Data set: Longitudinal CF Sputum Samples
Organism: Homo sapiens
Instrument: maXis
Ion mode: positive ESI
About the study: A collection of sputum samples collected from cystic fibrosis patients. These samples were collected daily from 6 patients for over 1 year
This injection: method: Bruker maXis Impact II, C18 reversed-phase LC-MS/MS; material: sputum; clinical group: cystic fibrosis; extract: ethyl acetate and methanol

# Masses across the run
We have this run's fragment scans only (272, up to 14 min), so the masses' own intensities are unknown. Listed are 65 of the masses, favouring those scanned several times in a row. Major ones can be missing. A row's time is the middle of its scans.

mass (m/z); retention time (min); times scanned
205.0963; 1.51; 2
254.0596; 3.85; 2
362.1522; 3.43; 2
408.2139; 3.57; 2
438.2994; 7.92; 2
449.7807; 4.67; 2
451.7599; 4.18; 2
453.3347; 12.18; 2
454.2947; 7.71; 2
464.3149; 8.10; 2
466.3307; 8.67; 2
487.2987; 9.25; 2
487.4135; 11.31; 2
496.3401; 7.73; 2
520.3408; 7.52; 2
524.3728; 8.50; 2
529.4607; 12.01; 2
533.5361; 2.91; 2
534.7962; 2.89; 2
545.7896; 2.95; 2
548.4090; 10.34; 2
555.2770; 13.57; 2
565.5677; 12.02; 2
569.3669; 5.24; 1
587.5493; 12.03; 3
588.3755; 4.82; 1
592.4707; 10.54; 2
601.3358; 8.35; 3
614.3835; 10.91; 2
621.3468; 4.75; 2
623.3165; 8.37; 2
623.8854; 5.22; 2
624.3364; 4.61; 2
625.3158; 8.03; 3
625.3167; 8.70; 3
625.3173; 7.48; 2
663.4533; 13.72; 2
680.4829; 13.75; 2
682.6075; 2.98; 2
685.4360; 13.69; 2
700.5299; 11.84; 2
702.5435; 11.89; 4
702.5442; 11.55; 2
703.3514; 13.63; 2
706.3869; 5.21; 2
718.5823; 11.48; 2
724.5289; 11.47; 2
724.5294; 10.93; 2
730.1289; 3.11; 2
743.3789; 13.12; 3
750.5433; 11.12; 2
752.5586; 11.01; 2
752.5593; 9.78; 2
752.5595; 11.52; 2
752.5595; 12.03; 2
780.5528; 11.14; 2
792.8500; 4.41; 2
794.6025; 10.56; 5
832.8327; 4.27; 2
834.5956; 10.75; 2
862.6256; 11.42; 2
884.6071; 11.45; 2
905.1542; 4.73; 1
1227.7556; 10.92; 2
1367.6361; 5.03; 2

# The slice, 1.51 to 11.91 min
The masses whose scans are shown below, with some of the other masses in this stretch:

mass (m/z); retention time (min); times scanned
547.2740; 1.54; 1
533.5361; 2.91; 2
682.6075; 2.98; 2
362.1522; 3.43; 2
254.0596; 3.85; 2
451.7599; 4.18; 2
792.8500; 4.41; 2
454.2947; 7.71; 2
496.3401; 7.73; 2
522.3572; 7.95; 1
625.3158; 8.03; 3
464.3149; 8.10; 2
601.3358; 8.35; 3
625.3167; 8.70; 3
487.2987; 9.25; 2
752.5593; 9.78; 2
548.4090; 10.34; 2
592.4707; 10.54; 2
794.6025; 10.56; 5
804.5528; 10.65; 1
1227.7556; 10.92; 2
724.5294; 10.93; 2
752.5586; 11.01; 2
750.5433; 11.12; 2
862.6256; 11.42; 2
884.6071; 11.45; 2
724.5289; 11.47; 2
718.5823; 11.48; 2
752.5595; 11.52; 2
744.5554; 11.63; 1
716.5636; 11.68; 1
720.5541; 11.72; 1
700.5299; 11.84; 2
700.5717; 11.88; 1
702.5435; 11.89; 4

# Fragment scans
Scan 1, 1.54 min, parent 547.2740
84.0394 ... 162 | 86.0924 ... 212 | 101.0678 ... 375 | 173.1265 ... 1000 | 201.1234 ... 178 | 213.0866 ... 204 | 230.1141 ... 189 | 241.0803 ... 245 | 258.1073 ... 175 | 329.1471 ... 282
Ion C22H39N6O10+, likely [M+H]+ of C22H38N6O10; structure open. Class: Carboxylic acids and derivatives.
Annotated peaks:
- 201.1234: C9H17N2O3+
- 213.0866: C9H13N2O4+
- 230.1141: C9H16N3O4+
- 241.0803: C8H11N5O4+•
- 258.1073: C10H16N3O5+
- 329.1471: C15H23NO7+•

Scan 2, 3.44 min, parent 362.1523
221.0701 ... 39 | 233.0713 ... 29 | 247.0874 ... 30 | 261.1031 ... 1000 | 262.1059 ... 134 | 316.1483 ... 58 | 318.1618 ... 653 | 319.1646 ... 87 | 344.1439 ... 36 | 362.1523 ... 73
Levofloxacin, C18H20FN3O4, [M+H]+, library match (level 2). SMILES CC1COc2c(N3CCN(C)CC3)c(F)cc3c(=O)c(C(=O)O)cn1c23.
Annotated peaks:
- 247.0874: C13H12FN2O2+
- 261.1031: C14H14FN2O2+
- 362.1523: precursor

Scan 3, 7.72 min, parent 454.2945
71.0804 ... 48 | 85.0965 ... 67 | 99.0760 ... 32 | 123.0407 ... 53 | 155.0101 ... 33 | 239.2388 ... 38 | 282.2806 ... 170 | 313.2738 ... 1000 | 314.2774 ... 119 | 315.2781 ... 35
Fragments are those of a lysophosphatidylethanolamine. Mass fits LPE 16:0, C21H44NO7P, as [M+H]+. Branching and the place of the chain on the backbone are not determined.
Annotated peaks:
- 313.2738: C19H37O3+

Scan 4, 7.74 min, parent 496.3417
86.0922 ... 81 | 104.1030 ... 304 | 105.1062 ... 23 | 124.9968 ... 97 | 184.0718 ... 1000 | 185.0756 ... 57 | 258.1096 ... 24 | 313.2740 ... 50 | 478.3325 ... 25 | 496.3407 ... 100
The ion is C24H51NO7P+. This ion alone may not settle the call.
Annotated peaks:
- 313.2740: C19H37O3+
- 496.3407: precursor

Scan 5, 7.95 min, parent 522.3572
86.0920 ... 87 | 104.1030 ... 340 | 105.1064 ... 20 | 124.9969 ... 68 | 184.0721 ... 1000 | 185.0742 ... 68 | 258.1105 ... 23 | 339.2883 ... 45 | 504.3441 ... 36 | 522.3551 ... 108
The ion is C26H53NO7P+. Class: Glycerophospholipids.
Annotated peaks:
- 184.0721: C5H15NO4P+
- 339.2883: C21H39O3+
- 522.3551: precursor

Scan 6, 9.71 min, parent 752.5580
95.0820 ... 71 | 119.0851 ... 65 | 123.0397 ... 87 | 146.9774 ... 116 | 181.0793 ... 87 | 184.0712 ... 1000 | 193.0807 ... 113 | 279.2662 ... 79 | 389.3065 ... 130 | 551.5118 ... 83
The ion is C41H80NNaO7P+. Class: Glycerophospholipids. This ion alone may not settle the call.
Annotated peaks:
- 119.0851: C9H11+
- 279.2662: C17H36NaO+
- 389.3065: C28H39N+•

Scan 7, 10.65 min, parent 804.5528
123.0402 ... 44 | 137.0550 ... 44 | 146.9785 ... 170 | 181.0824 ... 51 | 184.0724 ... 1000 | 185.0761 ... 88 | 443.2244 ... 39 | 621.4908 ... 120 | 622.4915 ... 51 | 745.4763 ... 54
[M+H]+ of PC 38:7, C46H78NO8P.
Annotated peaks:
- 184.0724: C5H15NO4P+
- 621.4908: C44H63NO+•

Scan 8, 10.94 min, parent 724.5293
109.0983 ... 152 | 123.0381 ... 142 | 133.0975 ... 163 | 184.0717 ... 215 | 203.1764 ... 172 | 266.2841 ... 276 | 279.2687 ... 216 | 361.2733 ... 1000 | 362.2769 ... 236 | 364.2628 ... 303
The ion is C41H75NO7P+. Class: Glycerophospholipids.
Annotated peaks:
- 266.2841: C18H36N+
- 279.2687: C19H35O+
- 361.2733: C23H37O3+
- 364.2628: C25H34NO+

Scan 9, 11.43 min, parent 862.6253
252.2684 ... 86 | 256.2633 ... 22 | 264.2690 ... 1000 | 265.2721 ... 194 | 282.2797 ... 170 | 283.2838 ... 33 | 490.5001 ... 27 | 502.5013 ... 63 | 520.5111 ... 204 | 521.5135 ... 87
C46H87NO13, seen as [M+H]+: Hex2Cer 18:1;O2/16:0.
Annotated peaks:
- 252.2684: C17H34N+
- 256.2633: C16H34NO+
- 264.2690: C18H34N+

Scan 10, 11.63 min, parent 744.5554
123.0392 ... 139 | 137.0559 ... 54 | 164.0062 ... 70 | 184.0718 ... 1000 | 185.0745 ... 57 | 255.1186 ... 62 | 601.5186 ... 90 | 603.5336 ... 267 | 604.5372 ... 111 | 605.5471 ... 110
The ion is C41H79NO8P+. Class: Glycerophospholipids.
Annotated peaks:
- 601.5186: C39H69O4+
- 603.5336: C39H71O4+

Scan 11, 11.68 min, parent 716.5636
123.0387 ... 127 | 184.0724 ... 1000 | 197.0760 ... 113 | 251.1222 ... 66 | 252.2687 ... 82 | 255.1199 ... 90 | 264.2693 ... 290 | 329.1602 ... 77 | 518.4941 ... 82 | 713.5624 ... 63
ether phosphatidylcholine; PC O-32:2; C40H78NO7P; [M+H]+.
Annotated peaks:
- 184.0724: C5H15NO4P+
- 252.2687: C17H34N+

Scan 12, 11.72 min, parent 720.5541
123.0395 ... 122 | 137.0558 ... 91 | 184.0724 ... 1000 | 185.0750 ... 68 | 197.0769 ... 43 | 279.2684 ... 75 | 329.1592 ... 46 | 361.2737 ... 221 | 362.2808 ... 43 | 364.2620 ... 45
Lipid: PC 31:0 (C39H78NO8P, [M+H]+). Sum composition; the individual chains are not resolved.
Annotated peaks:
- 184.0724: C5H15NO4P+
- 279.2684: C19H35O+
- 361.2737: C23H37O3+
- 362.2808: C19H41NO3P+
- 364.2620: C25H34NO+

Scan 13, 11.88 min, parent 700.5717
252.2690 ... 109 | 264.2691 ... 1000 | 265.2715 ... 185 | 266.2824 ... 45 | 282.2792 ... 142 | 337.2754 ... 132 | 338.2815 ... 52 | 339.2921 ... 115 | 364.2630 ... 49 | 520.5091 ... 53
Lipid: HexCer 18:1;O2/16:0 (C40H77NO8, [M+H]+).
Annotated peaks:
- 252.2690: C17H34N+
- 264.2691: C18H34N+
- 282.2792: C18H36NO+
- 337.2754: C24H35N+•
- 339.2921: C24H37N+•
- 364.2630: C25H34NO+
- 520.5091: C34H66NO2+

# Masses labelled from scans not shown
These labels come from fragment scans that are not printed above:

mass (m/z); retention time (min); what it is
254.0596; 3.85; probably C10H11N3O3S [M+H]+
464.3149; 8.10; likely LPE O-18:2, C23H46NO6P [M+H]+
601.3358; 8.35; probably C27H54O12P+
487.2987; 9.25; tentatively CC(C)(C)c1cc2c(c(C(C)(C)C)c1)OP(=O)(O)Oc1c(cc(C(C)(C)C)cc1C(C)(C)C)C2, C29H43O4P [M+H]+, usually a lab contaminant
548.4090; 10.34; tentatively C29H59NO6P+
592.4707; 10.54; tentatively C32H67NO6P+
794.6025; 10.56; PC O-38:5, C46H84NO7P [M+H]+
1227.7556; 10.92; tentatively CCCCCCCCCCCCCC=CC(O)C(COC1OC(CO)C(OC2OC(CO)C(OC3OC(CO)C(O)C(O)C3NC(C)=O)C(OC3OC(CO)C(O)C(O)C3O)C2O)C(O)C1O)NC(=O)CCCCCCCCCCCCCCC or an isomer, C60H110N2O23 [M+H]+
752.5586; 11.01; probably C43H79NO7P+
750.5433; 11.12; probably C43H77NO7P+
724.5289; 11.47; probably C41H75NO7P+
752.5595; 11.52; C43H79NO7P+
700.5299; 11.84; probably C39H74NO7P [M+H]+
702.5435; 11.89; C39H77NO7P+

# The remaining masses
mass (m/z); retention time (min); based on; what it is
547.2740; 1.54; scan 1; probably C22H38N6O10 [M+H]+
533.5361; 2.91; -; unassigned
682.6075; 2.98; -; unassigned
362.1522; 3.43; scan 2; putatively Levofloxacin, C18H20FN3O4 [M+H]+
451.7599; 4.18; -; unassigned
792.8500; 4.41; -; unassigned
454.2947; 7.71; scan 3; LPE 16:0, C21H44NO7P [M+H]+
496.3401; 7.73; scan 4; probably C24H51NO7P+
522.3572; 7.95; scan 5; C26H53NO7P+
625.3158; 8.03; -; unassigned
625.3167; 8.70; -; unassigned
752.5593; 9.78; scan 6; probably C41H80NNaO7P+
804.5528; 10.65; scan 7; PC 38:7, C46H78NO8P [M+H]+
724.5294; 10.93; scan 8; C41H75NO7P+
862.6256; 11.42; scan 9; putatively Hex2Cer 18:1;O2/16:0, C46H87NO13 [M+H]+
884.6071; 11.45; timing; probably [M+Na]+ of the molecule that gives 862.6256 (putatively Hex2Cer 18:1;O2/16:0)
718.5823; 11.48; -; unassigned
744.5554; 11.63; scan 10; C41H79NO8P+
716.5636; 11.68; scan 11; PC O-32:2, C40H78NO7P [M+H]+
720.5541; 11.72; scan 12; PC 31:0, C39H78NO8P [M+H]+
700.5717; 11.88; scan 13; HexCer 18:1;O2/16:0, C40H77NO8 [M+H]+

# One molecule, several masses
- At 11.42 min, 2 masses probably come from one molecule, putatively Hex2Cer 18:1;O2/16:0 (C46H87NO13): 862.6256 [M+H]+ and 884.6071 [M+Na]+.